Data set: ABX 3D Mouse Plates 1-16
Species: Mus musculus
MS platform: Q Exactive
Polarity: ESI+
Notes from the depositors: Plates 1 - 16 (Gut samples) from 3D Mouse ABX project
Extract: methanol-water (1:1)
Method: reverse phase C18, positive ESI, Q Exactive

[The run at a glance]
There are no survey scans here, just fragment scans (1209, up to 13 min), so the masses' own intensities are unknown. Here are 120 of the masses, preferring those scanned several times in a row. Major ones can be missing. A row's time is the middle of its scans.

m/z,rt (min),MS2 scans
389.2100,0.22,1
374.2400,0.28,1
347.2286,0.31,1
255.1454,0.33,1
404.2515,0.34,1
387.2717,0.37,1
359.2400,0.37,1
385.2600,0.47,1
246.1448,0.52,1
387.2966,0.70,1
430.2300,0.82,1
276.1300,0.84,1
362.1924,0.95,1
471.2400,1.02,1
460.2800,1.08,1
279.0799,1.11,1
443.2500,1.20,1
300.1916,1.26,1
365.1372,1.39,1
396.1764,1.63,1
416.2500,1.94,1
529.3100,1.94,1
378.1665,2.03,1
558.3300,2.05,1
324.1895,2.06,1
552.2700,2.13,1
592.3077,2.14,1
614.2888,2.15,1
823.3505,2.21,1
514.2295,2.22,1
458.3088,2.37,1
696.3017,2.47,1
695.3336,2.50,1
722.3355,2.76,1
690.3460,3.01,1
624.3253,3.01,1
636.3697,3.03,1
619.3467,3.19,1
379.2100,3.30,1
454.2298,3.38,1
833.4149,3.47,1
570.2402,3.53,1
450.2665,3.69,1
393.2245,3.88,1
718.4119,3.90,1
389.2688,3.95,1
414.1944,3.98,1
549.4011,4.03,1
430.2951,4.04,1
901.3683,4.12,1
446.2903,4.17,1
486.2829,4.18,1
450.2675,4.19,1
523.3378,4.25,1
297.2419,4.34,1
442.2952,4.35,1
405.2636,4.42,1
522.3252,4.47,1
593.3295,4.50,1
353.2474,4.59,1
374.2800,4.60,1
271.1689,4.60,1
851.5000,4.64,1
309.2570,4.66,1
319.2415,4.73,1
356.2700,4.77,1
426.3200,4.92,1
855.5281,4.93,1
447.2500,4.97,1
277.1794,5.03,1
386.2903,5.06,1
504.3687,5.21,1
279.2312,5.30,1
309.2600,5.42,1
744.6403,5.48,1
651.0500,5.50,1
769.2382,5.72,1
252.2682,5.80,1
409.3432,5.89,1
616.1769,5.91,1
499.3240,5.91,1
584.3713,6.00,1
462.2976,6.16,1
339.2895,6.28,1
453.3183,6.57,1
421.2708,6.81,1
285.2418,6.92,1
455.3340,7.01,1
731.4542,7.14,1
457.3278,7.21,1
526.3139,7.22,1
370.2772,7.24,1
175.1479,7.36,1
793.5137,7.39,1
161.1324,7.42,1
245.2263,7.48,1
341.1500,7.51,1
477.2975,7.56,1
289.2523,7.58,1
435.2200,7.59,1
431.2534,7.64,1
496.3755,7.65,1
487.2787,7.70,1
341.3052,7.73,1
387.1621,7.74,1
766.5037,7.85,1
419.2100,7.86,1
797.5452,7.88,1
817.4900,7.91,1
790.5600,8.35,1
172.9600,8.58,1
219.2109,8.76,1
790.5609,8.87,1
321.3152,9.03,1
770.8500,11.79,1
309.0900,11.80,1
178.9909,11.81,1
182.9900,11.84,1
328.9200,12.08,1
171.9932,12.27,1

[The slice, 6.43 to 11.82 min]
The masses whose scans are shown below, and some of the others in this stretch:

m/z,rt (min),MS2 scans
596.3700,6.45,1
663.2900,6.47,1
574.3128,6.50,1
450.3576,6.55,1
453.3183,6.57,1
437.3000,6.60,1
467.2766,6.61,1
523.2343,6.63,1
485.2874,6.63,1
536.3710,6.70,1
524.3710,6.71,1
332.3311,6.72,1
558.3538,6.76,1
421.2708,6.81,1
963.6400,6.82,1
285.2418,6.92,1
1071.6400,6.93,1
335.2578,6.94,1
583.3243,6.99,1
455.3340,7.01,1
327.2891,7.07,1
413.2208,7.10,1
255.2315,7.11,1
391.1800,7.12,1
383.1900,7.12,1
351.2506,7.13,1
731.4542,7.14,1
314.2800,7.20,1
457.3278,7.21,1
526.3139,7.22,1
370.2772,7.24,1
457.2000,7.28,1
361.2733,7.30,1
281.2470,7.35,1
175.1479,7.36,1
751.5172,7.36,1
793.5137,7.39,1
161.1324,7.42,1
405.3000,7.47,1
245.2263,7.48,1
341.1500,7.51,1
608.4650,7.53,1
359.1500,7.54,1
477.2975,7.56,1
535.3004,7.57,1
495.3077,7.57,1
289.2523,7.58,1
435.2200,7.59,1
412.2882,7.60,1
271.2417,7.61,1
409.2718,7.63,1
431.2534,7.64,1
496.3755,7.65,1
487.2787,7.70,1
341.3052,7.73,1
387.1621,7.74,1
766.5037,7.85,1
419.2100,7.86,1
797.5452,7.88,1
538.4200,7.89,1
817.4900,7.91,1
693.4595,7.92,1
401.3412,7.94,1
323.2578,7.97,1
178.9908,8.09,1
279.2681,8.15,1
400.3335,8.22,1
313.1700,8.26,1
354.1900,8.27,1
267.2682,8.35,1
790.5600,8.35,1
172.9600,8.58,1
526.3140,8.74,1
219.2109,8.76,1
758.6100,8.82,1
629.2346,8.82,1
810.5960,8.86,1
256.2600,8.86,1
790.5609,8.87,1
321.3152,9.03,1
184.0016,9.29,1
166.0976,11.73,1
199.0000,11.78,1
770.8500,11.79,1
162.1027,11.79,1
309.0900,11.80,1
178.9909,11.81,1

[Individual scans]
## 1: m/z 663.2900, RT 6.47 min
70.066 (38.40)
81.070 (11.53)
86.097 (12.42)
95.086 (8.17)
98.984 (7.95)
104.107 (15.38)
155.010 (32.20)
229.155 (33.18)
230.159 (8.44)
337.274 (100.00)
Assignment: Low-mass fragments fit 104.107 C5H14NO+, 95.086 C7H11+, 86.097 C5H12N+, 81.070 C6H9+, 70.066 C4H8N+. Commonly read as 104.107 (choline), 70.066 (proline immonium), though other structures fit.

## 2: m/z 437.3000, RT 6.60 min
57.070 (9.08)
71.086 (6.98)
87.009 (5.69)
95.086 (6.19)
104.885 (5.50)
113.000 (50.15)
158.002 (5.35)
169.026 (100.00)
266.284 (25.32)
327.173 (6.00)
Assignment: Low-mass fragments fit 95.086 C7H11+, 71.086 C5H11+, 57.070 C4H9+.

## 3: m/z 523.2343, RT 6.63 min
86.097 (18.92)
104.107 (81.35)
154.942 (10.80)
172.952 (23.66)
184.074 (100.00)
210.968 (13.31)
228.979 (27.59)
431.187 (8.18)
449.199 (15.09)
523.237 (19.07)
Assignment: Low-mass fragments fit 104.107 C5H14NO+, 86.097 C5H12N+. Commonly read as 104.107 (choline), though other structures fit.

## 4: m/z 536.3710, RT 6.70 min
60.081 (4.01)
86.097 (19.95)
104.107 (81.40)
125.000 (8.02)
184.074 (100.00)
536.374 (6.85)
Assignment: Lipid: LPC 19:1 (C27H54NO7P, [M+H]+).
Fragment ions: 60.081 C3H10N+; 86.097 C5H12N+; 104.107 C5H14NO+; 125.000 C2H6O4P+; 184.074 C5H15NO4P+; 536.374 precursor

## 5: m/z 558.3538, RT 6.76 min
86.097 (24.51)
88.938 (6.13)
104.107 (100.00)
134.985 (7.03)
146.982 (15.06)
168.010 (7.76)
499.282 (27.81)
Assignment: Elutes with scan 4, and the two masses fit one molecule, C27H54NO7P, as [M+H]+ there and [M+Na]+ here. A weak lead: LPC 19:1, C27H54NO7P, [M+Na]+. (p = 0.50).
Fragment ions: 86.097 C5H12N+; 104.107 C5H14NO+; 146.982 C2H5NaO4P+

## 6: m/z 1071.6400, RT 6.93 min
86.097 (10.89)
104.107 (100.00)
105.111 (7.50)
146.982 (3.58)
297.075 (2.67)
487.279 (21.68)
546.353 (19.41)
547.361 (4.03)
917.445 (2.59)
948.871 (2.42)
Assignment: Low-mass fragments fit 104.107 C5H14NO+, 86.097 C5H12N+. Commonly read as 104.107 (choline), though other structures fit.

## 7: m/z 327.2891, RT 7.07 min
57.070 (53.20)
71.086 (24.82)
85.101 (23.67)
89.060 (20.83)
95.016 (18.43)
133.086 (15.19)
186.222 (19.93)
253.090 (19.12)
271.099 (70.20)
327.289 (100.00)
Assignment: Best ion formula, uncertain: C20H39O3+. A better scan would help confirm this. (p = 0.75).
Fragment ions: 57.070 C4H9+; 71.086 C5H11+; 85.101 C6H13+; 327.289 precursor

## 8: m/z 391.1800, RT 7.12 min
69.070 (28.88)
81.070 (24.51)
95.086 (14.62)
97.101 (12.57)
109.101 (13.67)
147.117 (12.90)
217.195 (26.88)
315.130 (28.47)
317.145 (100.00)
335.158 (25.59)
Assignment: Low-mass fragments fit 147.117 C11H15+, 109.101 C8H13+, 97.101 C7H13+, 95.086 C7H11+, 81.070 C6H9+, 69.070 C5H9+. Ranked ion formulas (unconfirmed): C19H27N4O3S+ 0.14.

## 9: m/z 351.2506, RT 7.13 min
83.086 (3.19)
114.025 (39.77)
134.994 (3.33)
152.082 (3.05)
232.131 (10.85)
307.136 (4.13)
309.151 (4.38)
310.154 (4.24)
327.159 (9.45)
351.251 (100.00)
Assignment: Ion formula C19H36NaO4+; adduct and structure open. This ion alone may not settle the call.

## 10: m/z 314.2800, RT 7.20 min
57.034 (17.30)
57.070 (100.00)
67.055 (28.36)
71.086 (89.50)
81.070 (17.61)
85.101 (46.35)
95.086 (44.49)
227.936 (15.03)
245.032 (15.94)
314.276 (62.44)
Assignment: Low-mass fragments fit 95.086 C7H11+, 85.101 C6H13+, 81.070 C6H9+, 71.086 C5H11+, 67.055 C5H7+, 57.070 C4H9+, 57.034 C3H5O+.

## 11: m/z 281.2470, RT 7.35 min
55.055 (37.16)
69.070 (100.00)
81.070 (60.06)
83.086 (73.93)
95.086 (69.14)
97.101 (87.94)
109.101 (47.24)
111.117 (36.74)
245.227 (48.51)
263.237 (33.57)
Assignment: Ion formula C18H33O2+; adduct and structure open. (p = 1.00). Likely class: Fatty Acyls.
Fragment ions: 55.055 C4H7+; 69.070 C5H9+; 81.070 C6H9+; 83.086 C6H11+ (loss of C12H22O2); 95.086 C7H11+ (loss of C11H22O2); 97.101 C7H13+ (loss of C11H20O2); 109.101 C8H13+ (loss of C10H20O2); 111.117 C8H15+ (loss of C10H18O2); 245.227 C18H29+ (loss of 2 H2O); 263.237 C18H31O+ (loss of H2O)

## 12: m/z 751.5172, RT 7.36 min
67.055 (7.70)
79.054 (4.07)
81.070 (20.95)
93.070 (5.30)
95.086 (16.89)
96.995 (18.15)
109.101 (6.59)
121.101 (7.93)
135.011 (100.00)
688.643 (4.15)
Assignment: Best ion formula, uncertain: C37H76NaO13+. This ion alone may not settle the call. Much of the strong signal is not assigned to this ion.

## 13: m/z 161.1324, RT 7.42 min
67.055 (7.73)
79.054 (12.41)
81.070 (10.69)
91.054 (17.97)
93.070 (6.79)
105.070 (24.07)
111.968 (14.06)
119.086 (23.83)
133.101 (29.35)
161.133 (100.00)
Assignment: Ion formula C12H17+; adduct and structure open. (p = 0.99).
Fragment ions: 67.055 C5H7+ (loss of C7H10); 79.054 C6H7+ (loss of C6H10); 81.070 C6H9+ (loss of C6H8); 91.054 C7H7+ (loss of C5H10); 93.070 C7H9+ (loss of C5H8); 105.070 C8H9+ (loss of C4H8); 119.086 C9H11+ (loss of C3H6); 133.101 C10H13+ (loss of C2H4); 161.133 precursor

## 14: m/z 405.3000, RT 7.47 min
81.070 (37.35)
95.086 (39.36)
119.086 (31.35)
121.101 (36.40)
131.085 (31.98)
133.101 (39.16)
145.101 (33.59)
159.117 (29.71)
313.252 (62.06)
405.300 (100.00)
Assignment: Ion formula C25H41O4+; adduct and structure open. (p = 1.00). Likely class: Glycerolipids.
Fragment ions: 81.070 C6H9+; 95.086 C7H11+; 119.086 C9H11+; 121.101 C9H13+; 131.085 C10H11+; 133.101 C10H13+; 145.101 C11H13+; 159.117 C12H15+; 313.252 C22H33O+ (loss of C3H8O3); 405.300 precursor

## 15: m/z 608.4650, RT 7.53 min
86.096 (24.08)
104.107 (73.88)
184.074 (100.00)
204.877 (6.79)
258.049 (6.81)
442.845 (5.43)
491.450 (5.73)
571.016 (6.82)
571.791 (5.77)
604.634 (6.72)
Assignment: Lipid: LPC 24:0 (C32H66NO7P, [M+H]+).
Fragment ions: 86.096 C5H12N+; 104.107 C5H14NO+; 184.074 C5H15NO4P+

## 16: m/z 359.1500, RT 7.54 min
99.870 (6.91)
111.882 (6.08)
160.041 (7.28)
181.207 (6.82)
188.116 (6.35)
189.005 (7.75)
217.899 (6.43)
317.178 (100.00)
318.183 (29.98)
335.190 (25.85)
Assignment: Likely metal adduct ion. A better scan would help confirm this. (p = 0.79)

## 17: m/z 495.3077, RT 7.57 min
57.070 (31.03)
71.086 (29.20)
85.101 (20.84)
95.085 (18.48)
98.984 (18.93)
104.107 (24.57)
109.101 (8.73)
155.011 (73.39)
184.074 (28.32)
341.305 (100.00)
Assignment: Ion formula C24H48O8P+; adduct and structure open. (p = 0.93). Likely class: Glycerophospholipids.
Fragment ions: 57.070 C4H9+; 71.086 C5H11+; 85.101 C6H13+; 95.085 C7H11+; 98.984 H4O4P+; 109.101 C8H13+; 155.011 C3H8O5P+; 341.305 C21H41O3+ (loss of C3H7O5P)

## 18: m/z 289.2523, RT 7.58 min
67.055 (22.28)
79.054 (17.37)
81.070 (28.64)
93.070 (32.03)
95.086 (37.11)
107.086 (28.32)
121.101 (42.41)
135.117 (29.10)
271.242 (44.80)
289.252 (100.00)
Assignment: Ion formula C20H33O+; adduct and structure open. (p = 1.00). Likely class: Fatty Acyls.
Fragment ions: 67.055 C5H7+; 79.054 C6H7+; 81.070 C6H9+; 93.070 C7H9+ (loss of C13H24O); 95.086 C7H11+ (loss of C13H22O); 107.086 C8H11+ (loss of C12H22O); 121.101 C9H13+ (loss of C11H20O); 135.117 C10H15+ (loss of C10H18O); 271.242 C20H31+ (loss of H2O); 289.252 precursor

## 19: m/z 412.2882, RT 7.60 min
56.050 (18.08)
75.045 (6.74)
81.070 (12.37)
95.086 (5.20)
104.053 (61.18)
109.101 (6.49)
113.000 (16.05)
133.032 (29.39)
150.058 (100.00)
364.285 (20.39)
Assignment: Likely formula C23H41NO3S ([M+H]+, ion C23H42NO3S+). (p = 0.97).
Fragment ions: 56.050 C3H6N+; 75.045 C3H7O2+; 81.070 C6H9+; 95.086 C7H11+; 104.053 C4H10NS+; 109.101 C8H13+; 133.032 C5H9O2S+; 150.058 C5H12NO2S+; 364.285 C22H38NO3+ (loss of CH4S)

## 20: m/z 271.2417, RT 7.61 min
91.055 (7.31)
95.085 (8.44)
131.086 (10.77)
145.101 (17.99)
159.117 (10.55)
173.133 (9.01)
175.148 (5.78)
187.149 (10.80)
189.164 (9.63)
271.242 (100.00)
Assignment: Ion formula C20H31+; adduct and structure open. (p = 1.00).
Fragment ions: 91.055 C7H7+ (loss of C13H24); 95.085 C7H11+ (loss of C13H20); 131.086 C10H11+ (loss of C10H20); 145.101 C11H13+ (loss of C9H18); 159.117 C12H15+ (loss of C8H16); 173.133 C13H17+ (loss of C7H14); 175.148 C13H19+ (loss of C7H12); 187.149 C14H19+ (loss of C6H12); 189.164 C14H21+ (loss of C6H10); 271.242 precursor

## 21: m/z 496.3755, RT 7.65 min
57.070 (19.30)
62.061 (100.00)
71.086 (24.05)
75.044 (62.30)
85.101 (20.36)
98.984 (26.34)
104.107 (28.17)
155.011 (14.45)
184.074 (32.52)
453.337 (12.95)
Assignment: Ion formula C25H55NO6P+; adduct and structure open. (p = 1.00). Likely class: Glycerophospholipids.
Fragment ions: 57.070 C4H9+; 62.061 C2H8NO+; 71.086 C5H11+; 75.044 C3H7O2+; 85.101 C6H13+; 98.984 H4O4P+; 104.107 C5H14NO+; 155.011 C3H8O5P+; 184.074 C5H15NO4P+

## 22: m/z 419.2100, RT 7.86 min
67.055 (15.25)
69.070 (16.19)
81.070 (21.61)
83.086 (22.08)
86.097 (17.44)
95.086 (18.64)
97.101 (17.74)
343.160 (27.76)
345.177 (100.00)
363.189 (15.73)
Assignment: Low-mass fragments fit 97.101 C7H13+, 95.086 C7H11+, 86.097 C5H12N+, 83.086 C6H11+, 81.070 C6H9+, 69.070 C5H9+, 67.055 C5H7+. Commonly read as 86.097 (leucine or isoleucine immonium), though other structures fit.

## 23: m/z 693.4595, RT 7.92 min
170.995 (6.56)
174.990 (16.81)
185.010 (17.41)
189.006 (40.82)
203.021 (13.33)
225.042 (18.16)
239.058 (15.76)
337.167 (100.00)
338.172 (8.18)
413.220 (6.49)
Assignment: Ranked ion formulas (unconfirmed): C38H66N2O7P+ 0.15.

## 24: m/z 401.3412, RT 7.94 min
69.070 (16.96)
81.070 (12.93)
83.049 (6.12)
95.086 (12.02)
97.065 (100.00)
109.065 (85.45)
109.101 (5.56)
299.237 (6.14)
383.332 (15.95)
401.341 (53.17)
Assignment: Ion formula C27H45O2+; adduct and structure open. (p = 1.00). Likely class: Steroids and steroid derivatives.
Fragment ions: 69.070 C5H9+; 81.070 C6H9+; 83.049 C5H7O+; 95.086 C7H11+; 97.065 C6H9O+; 109.065 C7H9O+; 109.101 C8H13+; 299.237 C21H31O+ (loss of C6H14O); 383.332 C27H43O+ (loss of H2O); 401.341 precursor

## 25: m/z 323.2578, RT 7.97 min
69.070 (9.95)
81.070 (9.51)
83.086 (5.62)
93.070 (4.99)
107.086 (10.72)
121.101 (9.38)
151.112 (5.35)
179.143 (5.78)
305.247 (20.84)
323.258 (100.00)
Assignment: Ion formula C20H35O3+; adduct and structure open. (p = 1.00). Likely class: Hydroxy acids and derivatives.
Fragment ions: 69.070 C5H9+; 81.070 C6H9+; 83.086 C6H11+; 93.070 C7H9+; 107.086 C8H11+; 121.101 C9H13+; 151.112 C10H15O+ (loss of C10H20O2); 179.143 C12H19O+ (loss of C8H16O2); 305.247 C20H33O2+ (loss of H2O); 323.258 precursor

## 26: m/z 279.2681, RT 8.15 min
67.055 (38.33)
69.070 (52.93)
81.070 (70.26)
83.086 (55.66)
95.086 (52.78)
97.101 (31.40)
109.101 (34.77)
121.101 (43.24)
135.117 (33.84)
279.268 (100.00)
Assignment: Ion formula C19H35O+; adduct and structure open. (p = 1.00).
Fragment ions: 67.055 C5H7+; 69.070 C5H9+; 81.070 C6H9+ (loss of C13H26O); 83.086 C6H11+ (loss of C13H24O); 95.086 C7H11+ (loss of C12H24O); 97.101 C7H13+ (loss of C12H22O); 109.101 C8H13+ (loss of C11H22O); 121.101 C9H13+ (loss of C10H22O); 135.117 C10H15+ (loss of C9H20O); 279.268 precursor

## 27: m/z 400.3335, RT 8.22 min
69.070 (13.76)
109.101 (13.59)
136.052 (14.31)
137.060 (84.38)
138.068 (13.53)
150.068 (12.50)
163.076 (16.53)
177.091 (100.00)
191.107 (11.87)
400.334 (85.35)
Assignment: Low-mass fragments fit 109.101 C8H13+, 69.070 C5H9+.

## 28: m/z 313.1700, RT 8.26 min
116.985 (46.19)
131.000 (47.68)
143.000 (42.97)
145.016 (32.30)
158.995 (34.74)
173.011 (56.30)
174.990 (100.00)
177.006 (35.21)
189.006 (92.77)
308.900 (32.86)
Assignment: No confident match or formula.

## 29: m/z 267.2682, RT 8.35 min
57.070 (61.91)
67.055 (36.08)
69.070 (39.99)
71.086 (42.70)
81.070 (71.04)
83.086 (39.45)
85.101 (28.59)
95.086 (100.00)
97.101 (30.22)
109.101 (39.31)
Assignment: Ion formula C18H35O+; adduct and structure open. (p = 1.00).
Fragment ions: 57.070 C4H9+; 67.055 C5H7+; 69.070 C5H9+ (loss of C13H26O); 71.086 C5H11+ (loss of C13H24O); 81.070 C6H9+ (loss of C12H26O); 83.086 C6H11+ (loss of C12H24O); 85.101 C6H13+ (loss of C12H22O); 95.086 C7H11+ (loss of C11H24O); 97.101 C7H13+ (loss of C11H22O); 109.101 C8H13+ (loss of C10H22O)

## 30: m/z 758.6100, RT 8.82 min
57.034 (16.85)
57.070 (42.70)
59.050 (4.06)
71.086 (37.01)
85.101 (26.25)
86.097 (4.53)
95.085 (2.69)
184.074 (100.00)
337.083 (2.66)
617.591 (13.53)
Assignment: Precursor loses C2H8NO4P to 617.591. Low-mass fragments fit 85.101 C6H13+, 71.086 C5H11+, 57.070 C4H9+, 57.034 C3H5O+.

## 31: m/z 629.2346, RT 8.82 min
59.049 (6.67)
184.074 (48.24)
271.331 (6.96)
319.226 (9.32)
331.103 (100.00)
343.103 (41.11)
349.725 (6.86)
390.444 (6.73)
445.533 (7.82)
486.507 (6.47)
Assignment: Low-mass fragments fit 59.049 C3H7O+. Ranked ion formulas (unconfirmed): C34H38NaO10+ 0.27.

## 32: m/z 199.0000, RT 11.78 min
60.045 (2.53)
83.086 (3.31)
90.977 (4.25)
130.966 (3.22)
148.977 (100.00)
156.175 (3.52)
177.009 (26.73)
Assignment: Likely inorganic or metal-containing ion. A better scan would help confirm this. (p = 0.78)

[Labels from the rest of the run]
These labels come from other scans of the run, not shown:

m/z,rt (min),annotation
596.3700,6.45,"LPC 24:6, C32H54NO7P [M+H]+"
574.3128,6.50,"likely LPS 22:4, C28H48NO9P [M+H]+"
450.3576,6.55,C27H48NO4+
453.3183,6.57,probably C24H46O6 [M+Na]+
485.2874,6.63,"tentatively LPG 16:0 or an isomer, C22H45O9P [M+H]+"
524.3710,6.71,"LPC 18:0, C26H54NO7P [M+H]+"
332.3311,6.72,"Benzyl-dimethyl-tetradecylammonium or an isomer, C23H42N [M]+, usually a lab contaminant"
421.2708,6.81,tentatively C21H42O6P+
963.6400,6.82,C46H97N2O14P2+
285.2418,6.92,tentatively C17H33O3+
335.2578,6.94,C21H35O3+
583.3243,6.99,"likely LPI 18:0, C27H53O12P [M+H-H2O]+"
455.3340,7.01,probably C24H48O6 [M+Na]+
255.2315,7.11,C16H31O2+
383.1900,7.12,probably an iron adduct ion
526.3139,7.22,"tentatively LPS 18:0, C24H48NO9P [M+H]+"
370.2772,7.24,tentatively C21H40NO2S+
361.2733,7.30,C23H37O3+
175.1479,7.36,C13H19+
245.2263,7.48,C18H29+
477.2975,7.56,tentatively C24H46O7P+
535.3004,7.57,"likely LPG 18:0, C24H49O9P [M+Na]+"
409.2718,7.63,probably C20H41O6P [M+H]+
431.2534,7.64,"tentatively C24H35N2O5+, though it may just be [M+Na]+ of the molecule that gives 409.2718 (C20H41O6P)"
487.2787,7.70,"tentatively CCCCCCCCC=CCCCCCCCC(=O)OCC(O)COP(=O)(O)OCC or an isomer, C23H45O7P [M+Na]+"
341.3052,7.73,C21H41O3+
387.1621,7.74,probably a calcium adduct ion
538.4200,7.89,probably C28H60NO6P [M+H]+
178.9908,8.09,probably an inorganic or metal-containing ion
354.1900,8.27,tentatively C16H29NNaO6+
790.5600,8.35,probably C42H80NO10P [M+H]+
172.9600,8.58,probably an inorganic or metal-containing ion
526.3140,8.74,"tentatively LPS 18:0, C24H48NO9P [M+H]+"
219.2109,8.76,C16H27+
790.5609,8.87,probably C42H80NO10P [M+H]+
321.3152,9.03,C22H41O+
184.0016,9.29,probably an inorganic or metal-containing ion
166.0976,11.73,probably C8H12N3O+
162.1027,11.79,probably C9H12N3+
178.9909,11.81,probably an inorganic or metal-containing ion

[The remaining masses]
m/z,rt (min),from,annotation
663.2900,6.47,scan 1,no label
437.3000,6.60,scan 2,no label
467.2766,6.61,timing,probably [M+H-H2O]+ of the molecule that gives 485.2874 (tentatively LPG 16:0 or an isomer)
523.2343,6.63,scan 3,no label
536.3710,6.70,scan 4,"LPC 19:1, C27H54NO7P [M+H]+"
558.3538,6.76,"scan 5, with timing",probably [M+Na]+ of the molecule that gives 536.3710 (LPC 19:1)
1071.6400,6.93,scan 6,no label
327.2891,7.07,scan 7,tentatively C20H39O3+
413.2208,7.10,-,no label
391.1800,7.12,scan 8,no label
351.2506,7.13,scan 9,probably C19H36NaO4+
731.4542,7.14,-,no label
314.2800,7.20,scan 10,no label
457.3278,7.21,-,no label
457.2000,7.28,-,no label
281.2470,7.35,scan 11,C18H33O2+
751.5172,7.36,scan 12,tentatively C37H76NaO13+ (the spectrum may be mixed)
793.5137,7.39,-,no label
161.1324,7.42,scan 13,C12H17+
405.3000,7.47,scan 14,C25H41O4+
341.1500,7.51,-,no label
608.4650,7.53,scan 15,"LPC 24:0, C32H66NO7P [M+H]+"
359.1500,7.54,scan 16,probably a metal adduct ion
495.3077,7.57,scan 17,C24H48O8P+
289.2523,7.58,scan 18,C20H33O+
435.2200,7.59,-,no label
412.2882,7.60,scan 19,probably C23H41NO3S [M+H]+
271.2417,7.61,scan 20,C20H31+
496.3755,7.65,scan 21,C25H55NO6P+
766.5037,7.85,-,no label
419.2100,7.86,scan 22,no label
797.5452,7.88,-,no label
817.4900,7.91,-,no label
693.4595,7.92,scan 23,no label
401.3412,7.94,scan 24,C27H45O2+
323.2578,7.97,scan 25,C20H35O3+
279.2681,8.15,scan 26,C19H35O+
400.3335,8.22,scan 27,no label
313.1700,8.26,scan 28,no label
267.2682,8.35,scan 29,C18H35O+
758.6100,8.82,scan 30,no label
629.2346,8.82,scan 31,no label
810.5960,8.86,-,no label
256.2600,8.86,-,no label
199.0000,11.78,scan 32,probably an inorganic or metal-containing ion
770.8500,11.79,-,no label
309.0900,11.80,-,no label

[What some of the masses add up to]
- At 6.63 min, 2 masses probably come from one molecule, tentatively LPG 16:0 or an isomer (C22H45O9P): 485.2874 [M+H]+ and 467.2766 [M+H-H2O]+.
- At 6.70 min, 2 masses probably come from one molecule, LPC 19:1 (C27H54NO7P): 536.3710 [M+H]+ and 558.3538 [M+Na]+.